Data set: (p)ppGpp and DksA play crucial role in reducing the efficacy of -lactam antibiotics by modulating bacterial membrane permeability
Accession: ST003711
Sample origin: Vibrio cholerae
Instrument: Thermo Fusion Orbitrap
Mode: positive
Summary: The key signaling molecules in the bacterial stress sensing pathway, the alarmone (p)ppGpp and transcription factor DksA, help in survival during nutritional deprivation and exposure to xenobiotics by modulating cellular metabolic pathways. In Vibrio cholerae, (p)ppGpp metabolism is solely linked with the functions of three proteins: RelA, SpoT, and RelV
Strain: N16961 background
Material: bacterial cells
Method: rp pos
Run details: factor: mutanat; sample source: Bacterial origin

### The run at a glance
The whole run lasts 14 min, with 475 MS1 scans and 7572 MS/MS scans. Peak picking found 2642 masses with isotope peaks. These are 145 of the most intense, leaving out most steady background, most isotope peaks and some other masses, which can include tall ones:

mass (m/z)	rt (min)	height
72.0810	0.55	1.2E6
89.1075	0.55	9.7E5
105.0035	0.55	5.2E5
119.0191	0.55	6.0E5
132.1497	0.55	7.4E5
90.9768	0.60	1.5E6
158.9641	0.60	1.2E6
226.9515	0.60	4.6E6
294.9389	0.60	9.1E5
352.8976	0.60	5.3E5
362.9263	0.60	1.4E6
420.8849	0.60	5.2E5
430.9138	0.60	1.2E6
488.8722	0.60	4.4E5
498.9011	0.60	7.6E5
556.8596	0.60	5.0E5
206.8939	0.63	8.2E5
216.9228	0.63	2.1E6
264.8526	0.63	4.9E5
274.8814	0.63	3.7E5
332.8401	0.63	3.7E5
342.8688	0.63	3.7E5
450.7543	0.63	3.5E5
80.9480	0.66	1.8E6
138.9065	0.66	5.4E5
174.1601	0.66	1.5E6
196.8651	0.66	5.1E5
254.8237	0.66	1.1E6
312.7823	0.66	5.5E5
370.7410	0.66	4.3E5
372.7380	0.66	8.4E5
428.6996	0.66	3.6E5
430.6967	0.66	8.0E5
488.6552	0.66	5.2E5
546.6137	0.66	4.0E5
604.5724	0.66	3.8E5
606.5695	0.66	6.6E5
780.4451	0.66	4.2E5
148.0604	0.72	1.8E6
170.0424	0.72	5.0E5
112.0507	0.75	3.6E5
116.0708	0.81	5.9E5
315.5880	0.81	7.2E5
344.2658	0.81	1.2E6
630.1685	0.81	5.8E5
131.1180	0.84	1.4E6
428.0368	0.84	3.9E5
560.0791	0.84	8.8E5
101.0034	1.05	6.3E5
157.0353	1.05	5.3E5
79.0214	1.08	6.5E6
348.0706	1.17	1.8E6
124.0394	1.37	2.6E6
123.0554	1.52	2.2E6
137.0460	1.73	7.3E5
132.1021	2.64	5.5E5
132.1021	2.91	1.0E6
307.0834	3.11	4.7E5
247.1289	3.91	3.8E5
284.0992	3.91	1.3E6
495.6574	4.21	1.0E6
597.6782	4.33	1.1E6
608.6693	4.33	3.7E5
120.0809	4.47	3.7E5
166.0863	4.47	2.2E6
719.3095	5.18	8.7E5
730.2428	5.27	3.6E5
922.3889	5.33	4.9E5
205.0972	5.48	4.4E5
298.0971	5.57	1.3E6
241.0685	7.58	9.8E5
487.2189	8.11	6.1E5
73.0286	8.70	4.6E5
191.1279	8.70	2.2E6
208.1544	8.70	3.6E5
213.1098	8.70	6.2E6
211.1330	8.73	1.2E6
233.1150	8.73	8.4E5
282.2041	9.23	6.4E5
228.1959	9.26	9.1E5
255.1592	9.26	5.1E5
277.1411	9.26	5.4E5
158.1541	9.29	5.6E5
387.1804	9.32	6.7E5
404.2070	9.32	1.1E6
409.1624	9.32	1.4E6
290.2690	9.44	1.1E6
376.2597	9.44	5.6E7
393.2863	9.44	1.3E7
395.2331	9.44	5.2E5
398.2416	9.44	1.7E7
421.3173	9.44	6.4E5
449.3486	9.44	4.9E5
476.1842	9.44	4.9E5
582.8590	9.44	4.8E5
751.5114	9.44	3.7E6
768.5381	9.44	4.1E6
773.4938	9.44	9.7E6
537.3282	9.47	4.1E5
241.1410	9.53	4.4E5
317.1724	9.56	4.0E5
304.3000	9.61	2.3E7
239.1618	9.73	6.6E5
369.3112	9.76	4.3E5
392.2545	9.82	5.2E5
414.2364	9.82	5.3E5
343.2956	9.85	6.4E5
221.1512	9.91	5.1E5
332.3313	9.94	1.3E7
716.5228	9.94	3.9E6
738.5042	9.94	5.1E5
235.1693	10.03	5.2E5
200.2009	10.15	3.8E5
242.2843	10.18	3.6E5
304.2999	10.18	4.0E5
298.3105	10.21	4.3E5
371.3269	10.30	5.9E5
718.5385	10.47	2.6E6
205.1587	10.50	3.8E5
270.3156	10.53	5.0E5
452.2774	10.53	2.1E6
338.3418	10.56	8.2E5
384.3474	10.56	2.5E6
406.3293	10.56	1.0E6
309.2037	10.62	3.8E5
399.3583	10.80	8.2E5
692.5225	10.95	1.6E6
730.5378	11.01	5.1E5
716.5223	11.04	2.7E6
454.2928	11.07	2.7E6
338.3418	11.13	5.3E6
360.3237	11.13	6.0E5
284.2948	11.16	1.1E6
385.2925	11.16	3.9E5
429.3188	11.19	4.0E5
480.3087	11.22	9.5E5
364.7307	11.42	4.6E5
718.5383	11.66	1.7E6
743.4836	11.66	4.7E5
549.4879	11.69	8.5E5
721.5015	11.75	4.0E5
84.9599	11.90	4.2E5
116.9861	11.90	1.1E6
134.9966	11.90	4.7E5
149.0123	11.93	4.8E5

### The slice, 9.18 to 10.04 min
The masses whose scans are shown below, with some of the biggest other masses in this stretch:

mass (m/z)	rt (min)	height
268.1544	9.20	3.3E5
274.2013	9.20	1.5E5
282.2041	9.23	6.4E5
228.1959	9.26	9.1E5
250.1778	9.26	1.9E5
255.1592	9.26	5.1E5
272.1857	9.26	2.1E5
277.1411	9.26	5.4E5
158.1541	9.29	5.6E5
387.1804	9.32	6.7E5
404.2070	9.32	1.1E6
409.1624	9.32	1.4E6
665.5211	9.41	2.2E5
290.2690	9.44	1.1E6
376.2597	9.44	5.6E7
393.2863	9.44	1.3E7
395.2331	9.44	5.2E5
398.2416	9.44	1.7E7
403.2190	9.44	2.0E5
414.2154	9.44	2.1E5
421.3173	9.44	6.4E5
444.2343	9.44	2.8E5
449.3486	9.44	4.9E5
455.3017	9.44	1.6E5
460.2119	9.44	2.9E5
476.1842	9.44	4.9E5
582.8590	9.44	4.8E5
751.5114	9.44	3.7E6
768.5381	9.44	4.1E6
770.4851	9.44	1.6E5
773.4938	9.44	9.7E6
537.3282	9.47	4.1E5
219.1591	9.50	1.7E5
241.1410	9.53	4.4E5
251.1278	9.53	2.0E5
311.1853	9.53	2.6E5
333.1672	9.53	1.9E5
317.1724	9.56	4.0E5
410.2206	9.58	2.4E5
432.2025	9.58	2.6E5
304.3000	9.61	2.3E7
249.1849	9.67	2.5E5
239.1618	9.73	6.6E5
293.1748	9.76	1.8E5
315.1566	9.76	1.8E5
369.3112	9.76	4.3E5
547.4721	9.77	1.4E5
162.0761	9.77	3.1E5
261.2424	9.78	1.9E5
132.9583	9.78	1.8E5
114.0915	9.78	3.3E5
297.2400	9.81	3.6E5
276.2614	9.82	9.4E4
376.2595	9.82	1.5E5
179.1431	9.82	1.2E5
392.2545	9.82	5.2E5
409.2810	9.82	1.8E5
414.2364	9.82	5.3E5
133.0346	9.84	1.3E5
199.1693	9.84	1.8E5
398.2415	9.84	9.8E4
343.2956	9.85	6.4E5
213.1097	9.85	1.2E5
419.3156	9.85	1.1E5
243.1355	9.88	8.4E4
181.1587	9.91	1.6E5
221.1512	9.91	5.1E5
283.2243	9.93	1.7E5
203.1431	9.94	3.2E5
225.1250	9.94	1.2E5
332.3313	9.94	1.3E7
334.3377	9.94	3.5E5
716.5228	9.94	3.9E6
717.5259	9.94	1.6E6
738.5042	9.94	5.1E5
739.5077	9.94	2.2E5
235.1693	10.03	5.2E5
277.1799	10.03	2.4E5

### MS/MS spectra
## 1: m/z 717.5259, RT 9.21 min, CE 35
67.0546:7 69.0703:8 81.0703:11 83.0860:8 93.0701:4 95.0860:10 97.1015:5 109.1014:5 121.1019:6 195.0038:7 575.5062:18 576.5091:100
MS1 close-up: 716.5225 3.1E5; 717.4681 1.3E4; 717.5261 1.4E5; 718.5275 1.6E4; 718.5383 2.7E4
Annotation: The ion is C39H75NO8P+. What was isolated is the M+1 isotope of that ion.

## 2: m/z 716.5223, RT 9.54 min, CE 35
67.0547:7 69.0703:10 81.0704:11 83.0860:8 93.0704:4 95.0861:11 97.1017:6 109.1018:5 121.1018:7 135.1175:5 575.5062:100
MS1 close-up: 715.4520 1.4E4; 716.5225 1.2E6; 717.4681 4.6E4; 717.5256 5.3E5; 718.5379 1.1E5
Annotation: Lipid: PE 34:2 (C39H74NO8P, [M+H]+). Sum composition; the individual chains are not resolved.
Assigned peaks: 575.5062 C37H67O4+ loss of C2H8NO4P; 135.1175 C10H15+; 121.1018 C9H13+; 109.1018 C8H13+; 97.1017 C7H13+; 95.0861 C7H11+; 93.0704 C7H9+; 83.0860 C6H11+; 81.0704 C6H9+; 69.0703 C5H9+; 67.0547 C5H7+

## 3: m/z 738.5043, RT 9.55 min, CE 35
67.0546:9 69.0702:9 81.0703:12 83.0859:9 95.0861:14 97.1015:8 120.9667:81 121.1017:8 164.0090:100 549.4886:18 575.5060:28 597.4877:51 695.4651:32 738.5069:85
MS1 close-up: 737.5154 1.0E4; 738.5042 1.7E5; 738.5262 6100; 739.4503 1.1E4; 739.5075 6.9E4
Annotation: Elutes with scan 2, and the two masses fit one molecule, C39H74NO8P, as [M+H]+ there and [M+Na]+ here. The ion is then C39H74NNaO8P+.
Assigned peaks: 738.5069 C39H74NNaO8P+ (precursor); 695.4651 C37H69NaO8P+ loss of C2H5N; 597.4877 C37H66NaO4+ loss of C2H8NO4P; 575.5060 C37H67O4+ loss of C2H7NNaO4P; 164.0090 C2H8NNaO4P+; 121.1017 C9H13+; 97.1015 C7H13+; 95.0861 C7H11+; 83.0859 C6H11+; 81.0703 C6H9+; 69.0702 C5H9+; 67.0546 C5H7+

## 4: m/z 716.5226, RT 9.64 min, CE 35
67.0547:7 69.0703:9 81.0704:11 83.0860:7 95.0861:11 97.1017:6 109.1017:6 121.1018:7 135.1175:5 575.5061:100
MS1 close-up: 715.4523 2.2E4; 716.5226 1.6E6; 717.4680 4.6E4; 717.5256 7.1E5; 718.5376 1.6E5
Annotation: [M+H]+ of PE 34:2, C39H74NO8P (rule-based lipid annotation). Sum composition; the individual chains are not resolved.
Assigned peaks: 575.5061 C37H67O4+ loss of C2H8NO4P; 135.1175 C10H15+; 121.1018 C9H13+; 109.1017 C8H13+; 97.1017 C7H13+; 95.0861 C7H11+; 83.0860 C6H11+; 81.0704 C6H9+; 69.0703 C5H9+; 67.0547 C5H7+

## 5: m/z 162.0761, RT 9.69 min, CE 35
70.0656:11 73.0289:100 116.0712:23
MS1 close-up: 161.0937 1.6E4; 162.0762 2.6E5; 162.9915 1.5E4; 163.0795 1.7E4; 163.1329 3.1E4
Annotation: The ion is C6H12NO4+. (p = 0.99).
Assigned peaks: 116.0712 C5H10NO2+ loss of CH2O2; 73.0289 C3H5O2+ loss of C3H7NO2; 70.0656 C4H8N+ loss of C2H4O4

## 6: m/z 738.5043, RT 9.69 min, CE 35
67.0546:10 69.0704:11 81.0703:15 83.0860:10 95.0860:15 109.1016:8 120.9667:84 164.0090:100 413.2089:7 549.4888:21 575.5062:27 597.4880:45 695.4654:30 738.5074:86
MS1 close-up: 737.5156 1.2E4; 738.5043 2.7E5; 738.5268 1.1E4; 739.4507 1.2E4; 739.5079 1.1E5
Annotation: Elutes with scan 2, and the two masses fit one molecule, C39H74NO8P, as [M+H]+ there and [M+Na]+ here. The ion is then C39H74NNaO8P+.
Assigned peaks: 738.5074 C39H74NNaO8P+ (precursor); 695.4654 C37H69NaO8P+ loss of C2H5N; 597.4880 C37H66NaO4+ loss of C2H8NO4P; 575.5062 C37H67O4+ loss of C2H7NNaO4P; 413.2089 C19H35NaO6P+; 164.0090 C2H8NNaO4P+; 109.1016 C8H13+; 95.0860 C7H11+; 83.0860 C6H11+; 81.0703 C6H9+; 69.0704 C5H9+; 67.0546 C5H7+

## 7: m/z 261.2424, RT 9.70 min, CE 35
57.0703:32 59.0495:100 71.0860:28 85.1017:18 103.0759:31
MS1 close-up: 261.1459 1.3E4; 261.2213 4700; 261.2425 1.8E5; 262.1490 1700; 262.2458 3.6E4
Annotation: Ion C15H33O3+, likely [M+H]+ of C15H32O3; structure open. (p = 0.97). Class: Organooxygen compounds.
Assigned peaks: 103.0759 C5H11O2+ loss of C10H22O; 85.1017 C6H13+ loss of C9H20O3; 71.0860 C5H11+ loss of C10H22O3; 59.0495 C3H7O+; 57.0703 C4H9+
Structure candidates for C15H32O3 [M+H]+, most likely first: 1-[2-(2-methoxyethoxy)ethoxy]decane, CCCCCCCCCCOCCOCCOC 0.45; other 0.55

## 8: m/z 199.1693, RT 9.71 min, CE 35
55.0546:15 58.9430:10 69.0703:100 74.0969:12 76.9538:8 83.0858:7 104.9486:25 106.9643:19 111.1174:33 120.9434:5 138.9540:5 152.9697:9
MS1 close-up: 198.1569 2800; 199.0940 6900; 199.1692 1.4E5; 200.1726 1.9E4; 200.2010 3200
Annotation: The ion is C12H23O2+. (p = 1.00).
Assigned peaks: 111.1174 C8H15+ loss of C4H8O2; 83.0858 C6H11+ loss of C6H12O2; 69.0703 C5H9+ loss of C7H14O2; 55.0546 C4H7+ loss of C8H16O2

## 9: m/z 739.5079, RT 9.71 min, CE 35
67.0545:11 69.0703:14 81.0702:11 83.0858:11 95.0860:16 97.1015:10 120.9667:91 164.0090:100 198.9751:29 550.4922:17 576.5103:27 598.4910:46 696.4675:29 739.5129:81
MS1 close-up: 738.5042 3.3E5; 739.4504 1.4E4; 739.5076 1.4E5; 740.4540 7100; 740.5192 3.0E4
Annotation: The ion is C39H74NNaO8P+. What was isolated is the M+1 isotope of that ion.

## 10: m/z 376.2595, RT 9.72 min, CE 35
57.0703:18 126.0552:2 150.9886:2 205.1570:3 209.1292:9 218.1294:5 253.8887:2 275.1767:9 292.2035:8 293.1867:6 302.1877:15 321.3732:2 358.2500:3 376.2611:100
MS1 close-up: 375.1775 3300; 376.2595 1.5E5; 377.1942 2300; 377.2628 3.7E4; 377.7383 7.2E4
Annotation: The ion is C21H34N3O3+. (p = 0.97). Class: Benzene and substituted derivatives.
Assigned peaks: 376.2611 C21H34N3O3+ (precursor); 358.2500 C21H32N3O2+ loss of H2O; 302.1877 C17H24N3O2+ loss of C4H10O; 293.1867 C16H25N2O3+ loss of C5H9N; 292.2035 C16H26N3O2+ loss of C5H8O; 275.1767 C16H23N2O2+ loss of C5H11NO; 218.1294 C12H16N3O+ loss of C9H18O2; 209.1292 C11H17N2O2+ loss of C10H17NO; 126.0552 C6H8NO2+; 57.0703 C4H9+

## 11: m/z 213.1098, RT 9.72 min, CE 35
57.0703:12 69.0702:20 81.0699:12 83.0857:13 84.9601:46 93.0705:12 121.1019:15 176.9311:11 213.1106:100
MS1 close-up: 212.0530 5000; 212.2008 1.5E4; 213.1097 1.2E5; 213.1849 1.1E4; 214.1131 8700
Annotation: Tentative composition C9H18NaO4+. (p = 0.50).
Assigned peaks: 213.1106 C9H18NaO4+ (precursor); 121.1019 C9H13+; 93.0705 C7H9+; 83.0857 C6H11+ loss of C3H7NaO4; 81.0699 C6H9+; 69.0702 C5H9+ loss of C4H9NaO4; 57.0703 C4H9+ loss of C5H9NaO4

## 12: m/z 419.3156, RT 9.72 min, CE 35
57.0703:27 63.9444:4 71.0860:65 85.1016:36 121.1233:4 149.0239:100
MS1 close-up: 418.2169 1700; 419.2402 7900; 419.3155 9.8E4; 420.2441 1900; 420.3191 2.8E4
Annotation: Ion C26H43O4+; neutral C26H42O4, RDBE 6; structure open.
Assigned peaks: 149.0239 C8H5O3+; 85.1016 C6H13+; 71.0860 C5H11+; 57.0703 C4H9+

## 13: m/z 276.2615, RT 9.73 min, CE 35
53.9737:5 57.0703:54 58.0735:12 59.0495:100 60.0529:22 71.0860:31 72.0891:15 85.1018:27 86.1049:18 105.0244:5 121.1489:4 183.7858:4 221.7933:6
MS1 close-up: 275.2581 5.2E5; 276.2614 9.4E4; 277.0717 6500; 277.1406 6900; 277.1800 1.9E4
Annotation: Ion C16H35O3+, likely [M+H]+ of C16H34O3; structure open. What was isolated is the M+1 isotope of that ion. (p = 0.92)

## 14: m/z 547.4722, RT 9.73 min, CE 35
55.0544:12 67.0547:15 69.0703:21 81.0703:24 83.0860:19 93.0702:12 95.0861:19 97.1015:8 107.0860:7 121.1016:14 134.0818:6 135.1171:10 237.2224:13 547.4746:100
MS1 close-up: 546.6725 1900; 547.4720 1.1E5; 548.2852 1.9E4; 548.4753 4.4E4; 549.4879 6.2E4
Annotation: Ion C35H63O4+, likely [M+H-H2O]+ of C35H64O5; structure open. (p = 0.92). Class: Glycerolipids.
Assigned peaks: 547.4746 C35H63O4+ (precursor); 237.2224 C16H29O+; 135.1171 C10H15+; 121.1016 C9H13+; 107.0860 C8H11+; 97.1015 C7H13+; 95.0861 C7H11+; 93.0702 C7H9+; 83.0860 C6H11+; 81.0703 C6H9+; 69.0703 C5H9+; 67.0547 C5H7+; 55.0544 C4H7+

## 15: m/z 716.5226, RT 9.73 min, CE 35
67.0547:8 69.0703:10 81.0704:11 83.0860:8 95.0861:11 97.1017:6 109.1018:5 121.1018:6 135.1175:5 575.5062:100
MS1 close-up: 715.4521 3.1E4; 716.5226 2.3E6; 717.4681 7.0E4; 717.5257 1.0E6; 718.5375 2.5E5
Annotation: Level 3: PE 34:2 | C39H74NO8P | [M+H]+. Sum composition; the individual chains are not resolved.
Assigned peaks: 575.5062 C37H67O4+ loss of C2H8NO4P; 135.1175 C10H15+; 121.1018 C9H13+; 109.1018 C8H13+; 97.1017 C7H13+; 95.0861 C7H11+; 83.0860 C6H11+; 81.0704 C6H9+; 69.0703 C5H9+; 67.0547 C5H7+

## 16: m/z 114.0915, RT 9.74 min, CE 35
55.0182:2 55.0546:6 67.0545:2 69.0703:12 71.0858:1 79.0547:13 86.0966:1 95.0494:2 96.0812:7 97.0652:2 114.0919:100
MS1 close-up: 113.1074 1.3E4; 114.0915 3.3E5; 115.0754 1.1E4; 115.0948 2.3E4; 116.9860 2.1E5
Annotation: The ion is C6H12NO+. (p = 1.00).
Assigned peaks: 114.0919 C6H12NO+ (precursor); 97.0652 C6H9O+ loss of NH3; 96.0812 C6H10N+ loss of H2O; 86.0966 C5H12N+ loss of CO; 79.0547 C6H7+ loss of H2O + NH3; 71.0858 C5H11+ loss of HNCO; 69.0703 C5H9+ loss of CH3NO; 67.0545 C5H7+ loss of CH5NO; 55.0546 C4H7+ loss of C2H5NO; 55.0182 C3H3O+ loss of C3H9N

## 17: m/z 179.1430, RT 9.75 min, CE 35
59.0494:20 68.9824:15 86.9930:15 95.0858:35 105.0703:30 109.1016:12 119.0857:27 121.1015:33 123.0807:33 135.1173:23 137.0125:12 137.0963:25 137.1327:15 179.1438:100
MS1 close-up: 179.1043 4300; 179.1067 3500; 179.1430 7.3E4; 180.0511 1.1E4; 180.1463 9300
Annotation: The ion is C12H19O+. (p = 1.00).
Assigned peaks: 179.1438 C12H19O+ (precursor); 137.1327 C10H17+ loss of C2H2O; 137.0963 C9H13O+ loss of C3H6; 135.1173 C10H15+ loss of C2H4O; 123.0807 C8H11O+ loss of C4H8; 121.1015 C9H13+ loss of C3H6O; 119.0857 C9H11+ loss of C3H8O; 109.1016 C8H13+ loss of C4H6O; 105.0703 C8H9+ loss of C4H10O; 95.0858 C7H11+ loss of C5H8O; 59.0494 C3H7O+ loss of C9H12

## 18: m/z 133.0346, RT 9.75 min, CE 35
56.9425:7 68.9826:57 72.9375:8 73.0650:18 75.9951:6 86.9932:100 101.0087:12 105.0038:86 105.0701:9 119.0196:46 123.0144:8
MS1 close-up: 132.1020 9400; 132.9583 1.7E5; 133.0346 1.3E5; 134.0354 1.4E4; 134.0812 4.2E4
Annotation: Likely magnesium adduct ion: MgC3H9O4+. (p = 0.97) The spectrum may be mixed.

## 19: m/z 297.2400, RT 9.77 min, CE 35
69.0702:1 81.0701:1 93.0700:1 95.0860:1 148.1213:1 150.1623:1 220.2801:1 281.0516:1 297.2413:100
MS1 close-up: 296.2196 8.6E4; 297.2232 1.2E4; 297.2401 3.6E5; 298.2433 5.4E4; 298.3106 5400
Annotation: Ion C16H34NaO3+, likely [M+Na]+ of C16H34O3; structure open. Another ion of the same compound would help confirm this. (p = 0.92).
Assigned peaks: 297.2413 C16H34NaO3+ (precursor); 95.0860 C7H11+; 93.0700 C7H9+; 81.0701 C6H9+; 69.0702 C5H9+

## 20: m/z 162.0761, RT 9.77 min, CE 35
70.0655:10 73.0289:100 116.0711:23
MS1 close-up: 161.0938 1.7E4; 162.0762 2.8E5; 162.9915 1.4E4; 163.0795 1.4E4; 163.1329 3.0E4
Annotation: The ion is C6H12NO4+. (p = 0.99).
Assigned peaks: 116.0711 C5H10NO2+ loss of CH2O2; 73.0289 C3H5O2+ loss of C3H7NO2; 70.0655 C4H8N+ loss of C2H4O4

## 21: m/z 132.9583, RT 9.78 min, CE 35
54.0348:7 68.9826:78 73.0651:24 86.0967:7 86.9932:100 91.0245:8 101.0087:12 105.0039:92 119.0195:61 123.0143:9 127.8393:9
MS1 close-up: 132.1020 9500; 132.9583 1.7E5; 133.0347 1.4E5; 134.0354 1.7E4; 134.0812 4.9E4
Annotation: Formula: undetermined. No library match.

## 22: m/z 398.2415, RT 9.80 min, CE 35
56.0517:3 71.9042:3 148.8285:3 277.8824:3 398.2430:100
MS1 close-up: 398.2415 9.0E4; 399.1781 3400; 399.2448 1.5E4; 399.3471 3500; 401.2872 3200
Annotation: Tentative composition C21H33N3NaO3+. Another ion of the same compound would help confirm this.

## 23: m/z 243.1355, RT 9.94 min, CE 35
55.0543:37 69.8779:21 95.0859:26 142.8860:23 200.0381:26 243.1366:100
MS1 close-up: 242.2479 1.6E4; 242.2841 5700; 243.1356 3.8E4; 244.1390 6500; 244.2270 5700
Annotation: The ion is C14H20NaO2+. Another ion of the same compound would help confirm this.

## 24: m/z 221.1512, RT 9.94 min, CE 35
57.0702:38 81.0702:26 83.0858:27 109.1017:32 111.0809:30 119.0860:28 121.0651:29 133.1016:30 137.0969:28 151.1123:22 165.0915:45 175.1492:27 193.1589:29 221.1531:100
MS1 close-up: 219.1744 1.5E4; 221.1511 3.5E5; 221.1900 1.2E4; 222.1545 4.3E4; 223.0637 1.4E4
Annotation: The ion is C12H22NaO2+. Another ion of the same compound would help confirm this. (p = 0.98).
Assigned peaks: 221.1531 C12H22NaO2+ (precursor); 151.1123 C10H15O+; 137.0969 C9H13O+; 133.1016 C10H13+; 119.0860 C9H11+; 111.0809 C7H11O+ loss of C5H11NaO; 109.1017 C8H13+ loss of C4H9NaO2; 83.0858 C6H11+ loss of C6H11NaO2; 81.0702 C6H9+ loss of C6H13NaO2; 57.0702 C4H9+ loss of C8H13NaO2

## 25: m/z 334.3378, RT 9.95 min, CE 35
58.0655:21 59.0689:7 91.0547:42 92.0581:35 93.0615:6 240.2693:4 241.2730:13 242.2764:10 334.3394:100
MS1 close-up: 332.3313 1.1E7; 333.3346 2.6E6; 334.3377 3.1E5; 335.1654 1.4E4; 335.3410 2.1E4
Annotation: Small ions: 91.0547 C7H7+, 58.0655 C3H8N+. Possible markers: 91.0547 (benzyl or tropylium). Formula: undetermined. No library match.

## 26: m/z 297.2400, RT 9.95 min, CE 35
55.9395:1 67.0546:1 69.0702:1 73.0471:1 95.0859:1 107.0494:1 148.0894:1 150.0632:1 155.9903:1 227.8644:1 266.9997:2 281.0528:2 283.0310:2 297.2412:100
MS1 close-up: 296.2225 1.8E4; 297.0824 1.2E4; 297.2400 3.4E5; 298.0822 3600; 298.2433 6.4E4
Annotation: The ion is C16H34NaO3+. Another ion of the same compound would help confirm this.

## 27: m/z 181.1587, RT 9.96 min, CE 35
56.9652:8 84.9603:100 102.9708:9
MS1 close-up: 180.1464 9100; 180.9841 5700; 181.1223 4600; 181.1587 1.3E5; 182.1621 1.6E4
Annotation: The ion is C12H21O+. Another ion of the same compound would help confirm this. Some main peaks are unassigned, so the spectrum may be mixed.

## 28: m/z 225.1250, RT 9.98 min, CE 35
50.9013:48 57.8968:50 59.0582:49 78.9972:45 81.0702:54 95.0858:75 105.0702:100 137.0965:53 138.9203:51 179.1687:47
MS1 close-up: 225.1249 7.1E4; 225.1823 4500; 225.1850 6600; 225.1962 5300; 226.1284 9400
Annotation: The ion is C14H18NaO+. Another ion of the same compound would help confirm this.

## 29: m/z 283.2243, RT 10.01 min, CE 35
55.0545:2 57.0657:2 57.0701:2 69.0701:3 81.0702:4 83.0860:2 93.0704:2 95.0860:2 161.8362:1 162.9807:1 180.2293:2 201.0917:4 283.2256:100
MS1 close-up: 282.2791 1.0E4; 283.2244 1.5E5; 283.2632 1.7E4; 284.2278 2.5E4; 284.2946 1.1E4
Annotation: Ion C15H32NaO3+, likely [M+Na]+ of C15H32O3; structure open. (p = 0.90). Class: Organooxygen compounds. Another ion of the same compound would help confirm this.
Assigned peaks: 283.2256 C15H32NaO3+ (precursor); 95.0860 C7H11+; 93.0704 C7H9+; 83.0860 C6H11+; 81.0702 C6H9+; 69.0701 C5H9+; 57.0701 C4H9+; 55.0545 C4H7+

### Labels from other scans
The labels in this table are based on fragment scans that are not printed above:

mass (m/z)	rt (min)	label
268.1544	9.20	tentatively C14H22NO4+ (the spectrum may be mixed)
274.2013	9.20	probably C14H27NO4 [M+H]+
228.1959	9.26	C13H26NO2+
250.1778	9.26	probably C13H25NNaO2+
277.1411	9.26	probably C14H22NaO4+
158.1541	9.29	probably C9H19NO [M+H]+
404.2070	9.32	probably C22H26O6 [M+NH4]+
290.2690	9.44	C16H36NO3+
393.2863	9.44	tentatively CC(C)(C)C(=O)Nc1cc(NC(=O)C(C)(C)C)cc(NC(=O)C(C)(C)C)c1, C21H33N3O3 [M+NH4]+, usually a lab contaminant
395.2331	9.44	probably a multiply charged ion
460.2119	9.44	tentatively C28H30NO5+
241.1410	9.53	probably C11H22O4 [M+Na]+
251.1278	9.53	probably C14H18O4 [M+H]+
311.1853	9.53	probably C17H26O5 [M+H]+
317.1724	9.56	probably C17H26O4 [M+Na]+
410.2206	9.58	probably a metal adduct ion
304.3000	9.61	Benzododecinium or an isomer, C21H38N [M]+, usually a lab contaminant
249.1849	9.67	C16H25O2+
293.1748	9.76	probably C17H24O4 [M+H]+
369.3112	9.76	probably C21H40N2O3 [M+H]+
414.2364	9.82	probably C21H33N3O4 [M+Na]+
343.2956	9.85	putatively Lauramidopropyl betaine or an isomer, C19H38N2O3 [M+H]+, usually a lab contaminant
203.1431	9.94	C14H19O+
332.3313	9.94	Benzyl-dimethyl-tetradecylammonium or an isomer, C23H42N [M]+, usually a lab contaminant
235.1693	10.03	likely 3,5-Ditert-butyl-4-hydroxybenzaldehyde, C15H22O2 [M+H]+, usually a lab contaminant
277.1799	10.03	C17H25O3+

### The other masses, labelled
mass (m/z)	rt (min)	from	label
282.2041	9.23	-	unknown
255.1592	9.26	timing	probably [M+H]+ of the molecule that gives 277.1411 (C14H22O4)
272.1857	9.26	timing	probably [M+NH4]+ of the molecule that gives 277.1411 (C14H22O4)
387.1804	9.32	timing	probably [M+H]+ of the molecule that gives 404.2070 (C22H26O6)
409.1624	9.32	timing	probably [M+Na]+ of the molecule that gives 404.2070 (C22H26O6)
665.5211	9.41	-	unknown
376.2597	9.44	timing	probably [M+H]+ of the molecule that gives 393.2863 (C21H33N3O3), usually a lab contaminant
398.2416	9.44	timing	probably [M+Na]+ of the molecule that gives 393.2863 (C21H33N3O3), usually a lab contaminant
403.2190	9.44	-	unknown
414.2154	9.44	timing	probably [M+K]+ of the molecule that gives 393.2863 (C21H33N3O3), usually a lab contaminant
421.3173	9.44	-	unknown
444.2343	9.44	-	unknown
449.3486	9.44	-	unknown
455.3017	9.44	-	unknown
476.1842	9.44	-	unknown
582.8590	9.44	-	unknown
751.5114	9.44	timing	probably [2M+H]+ of the molecule that gives 393.2863 (C21H33N3O3), usually a lab contaminant
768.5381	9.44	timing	probably [2M+NH4]+ of the molecule that gives 393.2863 (C21H33N3O3), usually a lab contaminant
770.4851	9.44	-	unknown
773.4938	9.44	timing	probably [2M+Na]+ of the molecule that gives 393.2863 (C21H33N3O3), usually a lab contaminant
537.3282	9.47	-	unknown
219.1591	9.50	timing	probably [M+H]+ of the molecule that gives 241.1410 (C11H22O4)
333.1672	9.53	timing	probably [M+Na]+ of the molecule that gives 311.1853 (C17H26O5)
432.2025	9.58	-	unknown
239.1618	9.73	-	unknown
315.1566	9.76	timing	probably [M+Na]+ of the molecule that gives 293.1748 (C17H24O4)
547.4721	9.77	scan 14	probably C35H64O5 [M+H-H2O]+
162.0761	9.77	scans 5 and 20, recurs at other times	C6H12NO4+ (perhaps background, or a peak's tail)
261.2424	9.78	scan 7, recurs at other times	probably C15H32O3 [M+H]+ (perhaps background, or a peak's tail)
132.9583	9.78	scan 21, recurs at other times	unknown (perhaps background, or a peak's tail)
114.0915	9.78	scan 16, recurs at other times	C6H12NO+ (perhaps background, or a peak's tail)
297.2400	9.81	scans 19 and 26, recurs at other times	probably C16H34O3 [M+Na]+ (perhaps background, or a peak's tail)
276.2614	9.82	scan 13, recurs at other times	perhaps an isotope peak of C16H35O3+ (perhaps background, or a peak's tail)
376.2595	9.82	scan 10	C21H34N3O3+
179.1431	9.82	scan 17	C12H19O+
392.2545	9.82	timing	probably [M+H]+ of the molecule that gives 414.2364 (C21H33N3O4)
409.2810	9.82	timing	probably [M+NH4]+ of the molecule that gives 414.2364 (C21H33N3O4)
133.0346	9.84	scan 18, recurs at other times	probably a magnesium adduct ion (perhaps background, or a peak's tail)
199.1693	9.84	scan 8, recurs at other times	C12H23O2+ (perhaps background, or a peak's tail)
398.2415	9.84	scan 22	tentatively C21H33N3NaO3+
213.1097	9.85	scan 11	tentatively C9H18NaO4+
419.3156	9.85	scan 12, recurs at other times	C26H43O4+ (perhaps background, or a peak's tail)
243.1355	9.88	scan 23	probably C14H20NaO2+
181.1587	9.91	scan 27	probably C12H21O+ (the spectrum may be mixed)
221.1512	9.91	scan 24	probably C12H22NaO2+
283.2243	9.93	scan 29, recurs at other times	probably C15H32O3 [M+Na]+ (perhaps background, or a peak's tail)
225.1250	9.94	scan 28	probably C14H18NaO+
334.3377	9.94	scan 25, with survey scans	probably an isotope peak of 332.3313
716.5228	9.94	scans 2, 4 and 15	PE 34:2, C39H74NO8P [M+H]+
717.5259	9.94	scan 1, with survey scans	probably an isotope peak of 716.5228
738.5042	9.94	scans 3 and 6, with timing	probably [M+Na]+ of the molecule that gives 716.5228 (PE 34:2)
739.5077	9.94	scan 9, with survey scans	probably an isotope peak of 738.5042

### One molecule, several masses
- At 9.26 min, 3 masses probably come from one molecule, C14H22O4: 277.1411 [M+Na]+, 255.1592 [M+H]+ and 272.1857 [M+NH4]+.
- At 9.32 min, 3 masses probably come from one molecule, C22H26O6: 404.2070 [M+NH4]+, 387.1804 [M+H]+ and 409.1624 [M+Na]+.
- At 9.44 min, 7 masses probably come from one molecule, tentatively CC(C)(C)C(=O)Nc1cc(NC(=O)C(C)(C)C)cc(NC(=O)C(C)(C)C)c1 (C21H33N3O3), usually a lab contaminant: 393.2863 [M+NH4]+, 376.2597 [M+H]+, 398.2416 [M+Na]+, 414.2154 [M+K]+, 751.5114 [2M+H]+, 773.4938 [2M+Na]+ and 768.5381 [2M+NH4]+.
- At 9.53 min, 2 masses probably come from one molecule, C11H22O4: 241.1410 [M+Na]+ and 219.1591 [M+H]+.
- At 9.53 min, 2 masses probably come from one molecule, C17H26O5: 311.1853 [M+H]+ and 333.1672 [M+Na]+.
- At 9.76 min, 2 masses probably come from one molecule, C17H24O4: 293.1748 [M+H]+ and 315.1566 [M+Na]+.
- At 9.82 min, 3 masses probably come from one molecule, C21H33N3O4: 414.2364 [M+Na]+, 392.2545 [M+H]+ and 409.2810 [M+NH4]+.
- At 9.94 min, 2 masses probably come from one molecule, PE 34:2 (C39H74NO8P): 716.5228 [M+H]+ and 738.5042 [M+Na]+.